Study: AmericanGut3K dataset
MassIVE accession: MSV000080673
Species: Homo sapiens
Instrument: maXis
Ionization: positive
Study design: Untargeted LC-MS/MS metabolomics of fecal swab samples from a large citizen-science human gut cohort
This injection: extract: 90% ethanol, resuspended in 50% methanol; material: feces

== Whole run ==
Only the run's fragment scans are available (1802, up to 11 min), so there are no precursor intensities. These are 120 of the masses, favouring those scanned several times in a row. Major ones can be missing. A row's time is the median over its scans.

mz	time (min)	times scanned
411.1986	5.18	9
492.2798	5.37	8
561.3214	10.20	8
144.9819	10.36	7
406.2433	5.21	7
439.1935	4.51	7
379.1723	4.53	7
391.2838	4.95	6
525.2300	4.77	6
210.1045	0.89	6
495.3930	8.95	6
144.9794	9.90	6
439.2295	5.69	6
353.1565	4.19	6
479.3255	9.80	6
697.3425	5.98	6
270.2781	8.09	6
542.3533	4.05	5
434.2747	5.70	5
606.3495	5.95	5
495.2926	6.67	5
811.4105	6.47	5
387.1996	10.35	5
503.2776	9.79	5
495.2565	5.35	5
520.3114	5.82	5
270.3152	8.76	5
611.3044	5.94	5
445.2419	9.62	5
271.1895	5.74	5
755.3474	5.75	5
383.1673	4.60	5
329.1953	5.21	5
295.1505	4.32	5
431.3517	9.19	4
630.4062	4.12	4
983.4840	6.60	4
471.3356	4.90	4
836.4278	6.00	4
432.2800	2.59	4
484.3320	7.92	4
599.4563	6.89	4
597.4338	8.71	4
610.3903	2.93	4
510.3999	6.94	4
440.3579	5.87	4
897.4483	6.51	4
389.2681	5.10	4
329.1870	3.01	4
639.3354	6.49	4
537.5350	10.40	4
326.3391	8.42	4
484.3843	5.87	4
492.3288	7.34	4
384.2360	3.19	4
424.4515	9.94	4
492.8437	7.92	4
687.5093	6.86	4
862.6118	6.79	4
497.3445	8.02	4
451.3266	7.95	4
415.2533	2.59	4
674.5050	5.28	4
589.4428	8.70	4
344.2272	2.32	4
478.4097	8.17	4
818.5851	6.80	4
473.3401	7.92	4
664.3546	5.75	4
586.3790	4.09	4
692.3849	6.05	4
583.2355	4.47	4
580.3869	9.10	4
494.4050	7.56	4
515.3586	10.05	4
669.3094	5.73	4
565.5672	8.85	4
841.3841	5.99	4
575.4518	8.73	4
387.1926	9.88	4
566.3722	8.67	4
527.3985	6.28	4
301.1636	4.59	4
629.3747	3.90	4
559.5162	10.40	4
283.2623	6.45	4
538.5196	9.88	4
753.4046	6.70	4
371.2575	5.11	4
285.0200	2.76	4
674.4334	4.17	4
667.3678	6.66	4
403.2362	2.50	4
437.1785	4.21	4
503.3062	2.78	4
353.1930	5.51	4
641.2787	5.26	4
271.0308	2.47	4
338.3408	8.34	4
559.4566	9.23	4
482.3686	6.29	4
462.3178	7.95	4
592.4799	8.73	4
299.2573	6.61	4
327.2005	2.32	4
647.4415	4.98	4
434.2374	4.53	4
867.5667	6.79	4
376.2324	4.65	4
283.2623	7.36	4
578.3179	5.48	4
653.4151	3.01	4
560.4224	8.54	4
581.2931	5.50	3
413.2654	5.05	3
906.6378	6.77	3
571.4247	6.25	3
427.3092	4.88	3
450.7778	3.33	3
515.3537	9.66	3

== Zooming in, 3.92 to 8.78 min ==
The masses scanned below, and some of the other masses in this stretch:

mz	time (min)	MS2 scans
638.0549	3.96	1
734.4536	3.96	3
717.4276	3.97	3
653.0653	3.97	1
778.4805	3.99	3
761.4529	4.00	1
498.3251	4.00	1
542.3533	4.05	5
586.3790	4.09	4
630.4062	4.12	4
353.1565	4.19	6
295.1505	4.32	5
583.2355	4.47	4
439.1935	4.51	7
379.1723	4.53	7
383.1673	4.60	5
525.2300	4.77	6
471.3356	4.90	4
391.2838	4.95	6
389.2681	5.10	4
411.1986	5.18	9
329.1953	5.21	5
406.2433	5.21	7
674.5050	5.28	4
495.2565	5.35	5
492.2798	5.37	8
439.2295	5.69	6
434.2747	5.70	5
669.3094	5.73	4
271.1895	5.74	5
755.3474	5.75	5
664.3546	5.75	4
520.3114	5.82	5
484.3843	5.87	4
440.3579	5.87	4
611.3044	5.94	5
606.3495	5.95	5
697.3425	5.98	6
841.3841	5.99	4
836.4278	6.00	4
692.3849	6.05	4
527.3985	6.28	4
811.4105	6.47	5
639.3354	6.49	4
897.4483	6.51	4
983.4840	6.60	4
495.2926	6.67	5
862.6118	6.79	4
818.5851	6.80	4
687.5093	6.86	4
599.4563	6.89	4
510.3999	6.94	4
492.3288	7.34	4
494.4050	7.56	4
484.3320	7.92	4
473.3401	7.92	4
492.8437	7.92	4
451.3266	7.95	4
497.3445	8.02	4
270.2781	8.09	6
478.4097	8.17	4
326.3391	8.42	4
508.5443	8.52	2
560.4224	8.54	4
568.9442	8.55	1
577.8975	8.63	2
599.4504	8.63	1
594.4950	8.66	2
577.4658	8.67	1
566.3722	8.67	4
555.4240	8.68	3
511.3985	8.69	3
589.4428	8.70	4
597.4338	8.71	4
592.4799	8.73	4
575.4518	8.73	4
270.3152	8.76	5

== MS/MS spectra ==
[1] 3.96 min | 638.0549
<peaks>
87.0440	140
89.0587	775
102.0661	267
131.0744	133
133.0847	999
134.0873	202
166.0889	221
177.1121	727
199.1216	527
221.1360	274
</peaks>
By mass alone: 89.0587 C4H9O2+, 87.0440 C4H7O2+.

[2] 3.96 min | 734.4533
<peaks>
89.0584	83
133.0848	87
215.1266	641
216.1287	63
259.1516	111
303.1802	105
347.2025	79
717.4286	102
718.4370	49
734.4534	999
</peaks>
Likely formula C33H64O16 ([M+NH4]+, ion C33H68NO16+).
Fragment ions: m/z 133.0848 C6H13O3+; m/z 215.1266 C11H19O4+; m/z 303.1802 C15H27O6+; m/z 717.4286 C33H65O16+ (NH3 lost); m/z 734.4534 C33H68NO16+ precursor

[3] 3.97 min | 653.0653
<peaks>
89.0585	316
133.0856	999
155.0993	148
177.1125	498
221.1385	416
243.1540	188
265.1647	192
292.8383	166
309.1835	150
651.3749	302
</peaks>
By mass alone: 89.0585 C4H9O2+.

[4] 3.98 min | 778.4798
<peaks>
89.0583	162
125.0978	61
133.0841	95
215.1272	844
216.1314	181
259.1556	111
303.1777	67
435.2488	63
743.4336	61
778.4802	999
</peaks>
Likely formula C35H68O17 ([M+NH4]+, ion C35H72NO17+). This scan alone may not settle the call.
Chance of each structure for C35H68O17 [M+NH4]+: O=C(O)CCCCCCCC(=O)OCCOCCOCCOCCOCCOCCOCCOCCOCCOCCOCCOCCOCCO (in silico), p=0.18; other, p=0.82
Fragment ions: m/z 215.1272 C11H19O4+; m/z 259.1556 C16H21NO2+•; m/z 303.1777 C15H27O6+; m/z 778.4802 C35H72NO17+ precursor

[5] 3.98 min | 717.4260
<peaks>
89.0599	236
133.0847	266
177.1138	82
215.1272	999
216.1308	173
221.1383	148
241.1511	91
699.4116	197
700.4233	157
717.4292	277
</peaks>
Comes out with scan 2, and together they fit one molecule, C33H64O16, as [M+NH4]+ there and [M+H]+ here. That would make the ion C33H65O16+.
Chance of each structure for C33H64O16 [M+H]+: O=C(O)CCCCCCCC(=O)OCCOCCOCCOCCOCCOCCOCCOCCOCCOCCOCCOCCO (in silico), p=0.07; O=C(CCCCCCCC(=O)OCCOCCOCCOCCOCCOCCO)OCCOCCOCCOCCOCCOCCO (in silico), p=0.03; other, p=0.90
Fragment ions: m/z 89.0599 C4H9O2+; m/z 133.0847 C6H13O3+; m/z 215.1272 C11H19O4+; m/z 221.1383 C10H21O5+; m/z 699.4116 C33H63O15+ (H2O lost); m/z 717.4292 C33H65O16+ precursor

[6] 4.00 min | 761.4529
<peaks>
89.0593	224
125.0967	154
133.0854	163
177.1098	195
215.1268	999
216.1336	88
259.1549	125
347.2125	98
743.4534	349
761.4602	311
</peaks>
Elutes with scan 4, and together they fit one molecule, C35H68O17, as [M+NH4]+ there and [M+H]+ here. That would make the ion C35H69O17+.
Chance of each structure for C35H68O17 [M+H]+: O=C(O)CCCCCCCC(=O)OCCOCCOCCOCCOCCOCCOCCOCCOCCOCCOCCOCCOCCO (in silico), p=0.15; other, p=0.85
Fragment ions: m/z 89.0593 C4H9O2+; m/z 125.0967 C8H13O+; m/z 133.0854 C6H13O3+; m/z 215.1268 C11H19O4+; m/z 259.1549 C13H23O5+; m/z 761.4602 C35H69O17+ precursor

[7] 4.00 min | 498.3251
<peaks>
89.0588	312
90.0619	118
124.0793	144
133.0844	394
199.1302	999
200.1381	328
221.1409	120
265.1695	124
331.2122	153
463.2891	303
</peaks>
Ion formula probably C23H48NO10+. This scan alone may not settle the call. Some main peaks are unassigned, so the spectrum may be mixed.

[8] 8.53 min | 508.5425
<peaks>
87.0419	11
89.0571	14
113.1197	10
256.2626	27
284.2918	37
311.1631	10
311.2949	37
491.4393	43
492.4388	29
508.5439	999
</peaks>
Ion formula probably C34H70NO+. This scan alone may not settle the call.

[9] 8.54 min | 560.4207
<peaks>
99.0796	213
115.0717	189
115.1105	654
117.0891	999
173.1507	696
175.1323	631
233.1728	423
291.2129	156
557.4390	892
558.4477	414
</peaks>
No annotation.

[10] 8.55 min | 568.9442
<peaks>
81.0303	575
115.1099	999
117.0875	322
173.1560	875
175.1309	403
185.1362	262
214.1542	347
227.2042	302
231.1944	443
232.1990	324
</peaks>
Ion formula probably C22H19Br2O8+. Some main peaks are unassigned, so the spectrum may be mixed.

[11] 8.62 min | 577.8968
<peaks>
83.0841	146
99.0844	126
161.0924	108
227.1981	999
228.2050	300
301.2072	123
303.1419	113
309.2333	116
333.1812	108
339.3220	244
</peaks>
No confident match or formula.

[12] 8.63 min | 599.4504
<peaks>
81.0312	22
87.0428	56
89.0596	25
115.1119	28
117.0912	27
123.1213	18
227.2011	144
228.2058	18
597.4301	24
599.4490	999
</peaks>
Ion formula probably C34H63O8+. This scan alone may not settle the call.
Fragment ions: m/z 115.1119 C7H15O+; m/z 117.0912 C6H13O2+; m/z 227.2011 C14H27O2+; m/z 599.4490 C34H63O8+ precursor

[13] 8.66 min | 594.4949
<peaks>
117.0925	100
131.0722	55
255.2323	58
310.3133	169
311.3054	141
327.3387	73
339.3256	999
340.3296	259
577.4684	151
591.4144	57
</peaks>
Ion formula probably C32H68NO8+. This ion alone may not settle the call. Some main peaks are unassigned, so the spectrum may be mixed.

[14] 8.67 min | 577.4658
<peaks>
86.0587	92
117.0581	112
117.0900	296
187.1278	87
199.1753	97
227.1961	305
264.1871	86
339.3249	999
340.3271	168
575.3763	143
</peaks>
Ion formula probably C32H65O8+. This scan alone may not settle the call.
Chance of each structure for C32H64O8 [M+H]+: CCCCCCCCCCCCCCCCCC(=O)OCCCCOCCOCCOCCOCCOCCO, p=0.10; CCCCCCCCC=CCCCCCCCCOCCOCCOCCOCCOCCOCCOCCO, p=0.03; other, p=0.87
Fragment ions: m/z 117.0900 C6H13O2+; m/z 339.3249 C22H43O2+

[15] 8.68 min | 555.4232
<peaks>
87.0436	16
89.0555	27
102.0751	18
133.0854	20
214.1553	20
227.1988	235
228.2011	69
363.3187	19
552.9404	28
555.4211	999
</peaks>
Ion formula probably C30H60NaO7+.
Fragment ions: m/z 87.0436 C4H7O2+; m/z 227.1988 C14H27O2+; m/z 555.4211 C30H60NaO7+ precursor

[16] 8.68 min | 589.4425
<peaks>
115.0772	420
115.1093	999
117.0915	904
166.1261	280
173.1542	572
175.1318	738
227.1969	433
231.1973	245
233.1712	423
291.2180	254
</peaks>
Ion formula probably C36H61O6+. This scan alone may not settle the call.

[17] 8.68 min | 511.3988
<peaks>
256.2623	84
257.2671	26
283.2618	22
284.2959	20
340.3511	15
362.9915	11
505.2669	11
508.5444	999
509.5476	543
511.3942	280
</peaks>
Ion formula probably C28H56NaO6+. This scan alone may not settle the call. Some main peaks are unassigned, so the spectrum may be mixed.

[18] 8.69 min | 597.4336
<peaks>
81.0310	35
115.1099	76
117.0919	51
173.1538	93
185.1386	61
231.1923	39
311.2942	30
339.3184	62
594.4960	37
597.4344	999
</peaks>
Ion formula probably C32H62NaO8+. This ion alone may not settle the call.

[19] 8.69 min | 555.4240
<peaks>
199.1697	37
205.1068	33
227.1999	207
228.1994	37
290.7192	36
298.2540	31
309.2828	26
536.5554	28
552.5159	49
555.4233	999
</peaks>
Ion formula C30H60NaO7+; adduct and structure open. This scan alone may not settle the call.

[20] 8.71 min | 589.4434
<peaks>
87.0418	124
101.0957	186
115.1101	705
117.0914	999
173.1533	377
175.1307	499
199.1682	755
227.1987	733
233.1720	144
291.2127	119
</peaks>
Ion formula probably C36H61O6+. This scan alone may not settle the call.
Fragment ions: m/z 101.0957 C6H13O+; m/z 117.0914 C6H13O2+; m/z 173.1533 C10H21O2+; m/z 199.1682 C12H23O2+; m/z 227.1987 C14H27O2+

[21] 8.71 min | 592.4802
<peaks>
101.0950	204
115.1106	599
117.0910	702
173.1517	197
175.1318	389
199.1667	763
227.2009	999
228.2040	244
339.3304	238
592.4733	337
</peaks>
Ion formula probably C32H66NO8+. This scan alone may not settle the call.
Fragment ions: m/z 101.0950 C6H13O+; m/z 115.1106 C7H15O+; m/z 117.0910 C6H13O2+; m/z 175.1318 C9H19O3+; m/z 227.2009 C14H27O2+; m/z 592.4733 C32H66NO8+ precursor

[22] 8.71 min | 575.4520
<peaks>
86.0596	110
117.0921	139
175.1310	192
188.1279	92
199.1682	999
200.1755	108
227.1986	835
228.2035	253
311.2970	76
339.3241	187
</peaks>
Ion formula C32H63O8+; adduct and structure open. This scan alone may not settle the call.
Chance of each structure for C32H62O8 [M+H]+: CCCCCCCCCCCC(=O)OCCOCCOCCOCCOCCOC(=O)CCCCCCCCC, p=0.10; other, p=0.90
Fragment ions: m/z 199.1682 C12H23O2+; m/z 227.1986 C14H27O2+; m/z 339.3241 C22H43O2+

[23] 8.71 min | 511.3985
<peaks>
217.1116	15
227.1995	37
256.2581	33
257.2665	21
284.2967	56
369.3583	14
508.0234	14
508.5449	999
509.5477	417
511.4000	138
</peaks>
Ion formula probably C28H56NaO6+. This scan alone may not settle the call. Some main peaks are unassigned, so the spectrum may be mixed.

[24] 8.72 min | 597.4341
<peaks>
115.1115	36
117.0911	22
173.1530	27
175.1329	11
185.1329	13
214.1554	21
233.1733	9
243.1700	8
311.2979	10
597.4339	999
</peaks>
Ion formula probably C32H62NaO8+. This ion alone may not settle the call.
Fragment ions: m/z 115.1115 C7H15O+; m/z 117.0911 C6H13O2+; m/z 173.1530 C10H21O2+; m/z 175.1329 C9H19O3+; m/z 185.1329 C14H17+; m/z 233.1733 C12H25O4+; m/z 597.4339 C32H62NaO8+ precursor

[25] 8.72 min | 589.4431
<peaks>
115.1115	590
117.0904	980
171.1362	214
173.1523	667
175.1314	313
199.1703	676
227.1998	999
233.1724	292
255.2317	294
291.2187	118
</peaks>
Ion formula probably C36H61O6+. This scan alone may not settle the call.
Fragment ions: m/z 115.1115 C7H15O+; m/z 117.0904 C6H13O2+; m/z 173.1523 C10H21O2+; m/z 175.1314 C9H19O3+; m/z 227.1998 C14H27O2+; m/z 255.2317 C16H31O2+

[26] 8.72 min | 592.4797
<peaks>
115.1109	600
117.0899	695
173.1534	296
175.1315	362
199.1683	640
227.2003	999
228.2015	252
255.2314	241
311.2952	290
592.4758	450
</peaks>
Ion formula probably C32H66NO8+. This ion alone may not settle the call.
Fragment ions: m/z 115.1109 C7H15O+; m/z 117.0899 C6H13O2+; m/z 173.1534 C10H21O2+; m/z 175.1315 C9H19O3+; m/z 199.1683 C12H23O2+; m/z 227.2003 C14H27O2+; m/z 255.2314 C16H31O2+; m/z 311.2952 C20H39O2+; m/z 592.4758 C32H66NO8+ precursor

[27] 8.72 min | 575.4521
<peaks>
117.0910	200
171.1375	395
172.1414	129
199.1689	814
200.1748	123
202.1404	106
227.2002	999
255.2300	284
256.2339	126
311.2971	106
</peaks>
[M+H]+ of C32H62O8; a weak lead is CCCCCCCCCCCC(=O)OCCOCCOCCOCCOCCOC(=O)CCCCCCCCC or something close to it.
Fragment ions: m/z 117.0910 C6H13O2+; m/z 171.1375 C10H19O2+; m/z 199.1689 C12H23O2+; m/z 227.2002 C14H27O2+; m/z 255.2300 C16H31O2+

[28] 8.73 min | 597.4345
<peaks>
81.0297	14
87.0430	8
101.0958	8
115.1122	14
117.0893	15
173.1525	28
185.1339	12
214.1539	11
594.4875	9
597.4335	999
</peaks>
Comes out with scan 27, and together they fit one molecule, C32H62O8, as [M+H]+ there and [M+Na]+ here. So this ion is probably C32H62NaO8+.

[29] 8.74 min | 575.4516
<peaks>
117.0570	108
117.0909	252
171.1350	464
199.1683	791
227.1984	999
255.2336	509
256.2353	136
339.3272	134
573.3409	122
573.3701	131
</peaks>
Ion formula C32H63O8+; adduct and structure open. This scan alone may not settle the call.

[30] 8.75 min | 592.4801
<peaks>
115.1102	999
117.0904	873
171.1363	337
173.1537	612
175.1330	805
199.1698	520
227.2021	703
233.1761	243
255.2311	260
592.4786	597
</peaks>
Elutes with scan 27, and the two masses fit one molecule, C32H62O8, as [M+H]+ there and [M+NH4]+ here. So this ion is probably C32H66NO8+.
Fragment ions: m/z 117.0904 C6H13O2+; m/z 173.1537 C10H21O2+; m/z 175.1330 C9H19O3+; m/z 199.1698 C12H23O2+; m/z 233.1761 C15H23NO+•; m/z 255.2311 C16H31O2+; m/z 592.4786 C32H66NO8+ precursor

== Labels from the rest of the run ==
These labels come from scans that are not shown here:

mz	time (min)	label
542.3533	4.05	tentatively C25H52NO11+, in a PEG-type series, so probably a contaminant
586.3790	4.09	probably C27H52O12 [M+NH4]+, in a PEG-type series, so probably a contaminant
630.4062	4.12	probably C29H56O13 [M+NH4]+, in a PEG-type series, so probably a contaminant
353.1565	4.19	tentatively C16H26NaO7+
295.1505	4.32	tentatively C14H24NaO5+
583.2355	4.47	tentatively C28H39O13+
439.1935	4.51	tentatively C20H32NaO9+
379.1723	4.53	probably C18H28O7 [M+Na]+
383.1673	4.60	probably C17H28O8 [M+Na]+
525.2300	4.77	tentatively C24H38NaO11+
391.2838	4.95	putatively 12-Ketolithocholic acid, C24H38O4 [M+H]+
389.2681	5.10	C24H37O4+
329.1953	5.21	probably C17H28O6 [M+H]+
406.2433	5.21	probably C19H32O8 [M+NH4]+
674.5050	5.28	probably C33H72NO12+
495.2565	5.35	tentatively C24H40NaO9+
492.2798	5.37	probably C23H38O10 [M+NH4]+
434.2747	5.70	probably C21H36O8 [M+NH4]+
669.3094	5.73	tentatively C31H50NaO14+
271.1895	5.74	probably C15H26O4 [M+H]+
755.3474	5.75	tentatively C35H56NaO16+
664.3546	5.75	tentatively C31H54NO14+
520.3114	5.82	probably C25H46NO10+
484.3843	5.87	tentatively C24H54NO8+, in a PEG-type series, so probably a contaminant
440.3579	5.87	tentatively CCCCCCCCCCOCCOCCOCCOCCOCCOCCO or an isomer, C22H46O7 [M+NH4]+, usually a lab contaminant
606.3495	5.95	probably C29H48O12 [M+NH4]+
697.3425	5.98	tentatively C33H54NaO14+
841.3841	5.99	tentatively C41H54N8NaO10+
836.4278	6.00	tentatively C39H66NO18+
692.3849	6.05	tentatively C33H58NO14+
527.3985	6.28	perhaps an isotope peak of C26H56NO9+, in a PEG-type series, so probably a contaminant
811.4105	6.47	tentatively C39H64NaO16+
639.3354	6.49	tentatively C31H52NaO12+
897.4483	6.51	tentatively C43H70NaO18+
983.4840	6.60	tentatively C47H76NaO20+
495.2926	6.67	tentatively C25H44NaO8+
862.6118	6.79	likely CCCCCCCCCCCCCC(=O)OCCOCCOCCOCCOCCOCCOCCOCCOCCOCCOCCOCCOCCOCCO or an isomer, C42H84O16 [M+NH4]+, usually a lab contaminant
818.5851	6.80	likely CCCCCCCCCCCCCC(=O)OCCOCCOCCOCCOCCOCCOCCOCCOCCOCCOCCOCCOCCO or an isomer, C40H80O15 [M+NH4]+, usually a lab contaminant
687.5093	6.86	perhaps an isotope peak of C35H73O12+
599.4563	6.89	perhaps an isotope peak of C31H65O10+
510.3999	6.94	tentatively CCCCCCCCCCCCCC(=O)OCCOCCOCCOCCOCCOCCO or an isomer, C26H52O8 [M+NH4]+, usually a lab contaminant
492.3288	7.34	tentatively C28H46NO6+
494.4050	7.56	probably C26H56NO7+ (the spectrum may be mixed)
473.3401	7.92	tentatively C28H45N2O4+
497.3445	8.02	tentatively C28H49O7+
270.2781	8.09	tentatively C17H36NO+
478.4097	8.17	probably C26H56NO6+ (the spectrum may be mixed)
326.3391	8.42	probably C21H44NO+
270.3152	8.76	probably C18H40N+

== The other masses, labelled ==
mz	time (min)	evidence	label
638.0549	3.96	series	likely a PEG-type polymer or detergent, in a series 44.026 Da apart in neutral mass
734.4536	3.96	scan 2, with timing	probably [M+NH4]+ of the molecule that gives 717.4276 (C33H64O16), in a PEG-type series, so probably a contaminant
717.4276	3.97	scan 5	probably C33H64O16 [M+H]+, in a PEG-type series, so probably a contaminant
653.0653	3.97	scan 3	no label
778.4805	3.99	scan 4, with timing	probably [M+NH4]+ of the molecule that gives 761.4529 (C35H68O17), in a PEG-type series, so probably a contaminant
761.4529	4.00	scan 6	probably C35H68O17 [M+H]+, in a PEG-type series, so probably a contaminant
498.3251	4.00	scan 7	tentatively C23H48NO10+ (the spectrum may be mixed), in a PEG-type series, so probably a contaminant
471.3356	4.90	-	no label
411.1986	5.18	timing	probably [M+Na]+ of the molecule that gives 406.2433 (C19H32O8)
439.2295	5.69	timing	probably [M+Na]+ of the molecule that gives 434.2747 (C21H36O8)
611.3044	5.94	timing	probably [M+Na]+ of the molecule that gives 606.3495 (C29H48O12)
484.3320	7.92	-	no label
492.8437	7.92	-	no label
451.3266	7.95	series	likely a PEG-type polymer or detergent, in a series 44.026 Da apart in neutral mass
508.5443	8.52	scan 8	tentatively C34H70NO+
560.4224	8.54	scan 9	no label
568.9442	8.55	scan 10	tentatively C22H19Br2O8+ (the spectrum may be mixed)
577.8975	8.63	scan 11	no label
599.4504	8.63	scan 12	tentatively C34H63O8+
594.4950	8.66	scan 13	tentatively C32H68NO8+ (the spectrum may be mixed)
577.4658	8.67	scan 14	tentatively C32H65O8+
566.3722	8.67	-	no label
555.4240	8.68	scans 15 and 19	tentatively C30H60NaO7+
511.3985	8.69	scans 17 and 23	tentatively C28H56NaO6+ (the spectrum may be mixed)
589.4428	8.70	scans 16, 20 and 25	tentatively C36H61O6+
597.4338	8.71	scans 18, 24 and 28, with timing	probably [M+Na]+ of the molecule that gives 575.4518 (C32H62O8), usually a lab contaminant
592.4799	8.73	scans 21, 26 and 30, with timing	probably [M+NH4]+ of the molecule that gives 575.4518 (C32H62O8), usually a lab contaminant
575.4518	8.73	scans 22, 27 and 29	tentatively CCCCCCCCCCCC(=O)OCCOCCOCCOCCOCCOC(=O)CCCCCCCCC or an isomer, C32H62O8 [M+H]+, usually a lab contaminant

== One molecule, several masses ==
- At 3.97 min, 2 masses probably come from one molecule, C33H64O16, in a PEG-type series, so probably a contaminant: 717.4276 [M+H]+ and 734.4536 [M+NH4]+.
- At 4.00 min, 2 masses probably come from one molecule, C35H68O17, in a PEG-type series, so probably a contaminant: 761.4529 [M+H]+ and 778.4805 [M+NH4]+.
- At 5.21 min, 2 masses probably come from one molecule, C19H32O8: 406.2433 [M+NH4]+ and 411.1986 [M+Na]+.
- At 5.70 min, 2 masses probably come from one molecule, C21H36O8: 434.2747 [M+NH4]+ and 439.2295 [M+Na]+.
- At 5.95 min, 2 masses probably come from one molecule, C29H48O12: 606.3495 [M+NH4]+ and 611.3044 [M+Na]+.
- At 8.73 min, 3 masses probably come from one molecule, tentatively CCCCCCCCCCCC(=O)OCCOCCOCCOCCOCCOC(=O)CCCCCCCCC or an isomer (C32H62O8), usually a lab contaminant: 575.4518 [M+H]+, 597.4338 [M+Na]+ and 592.4799 [M+NH4]+.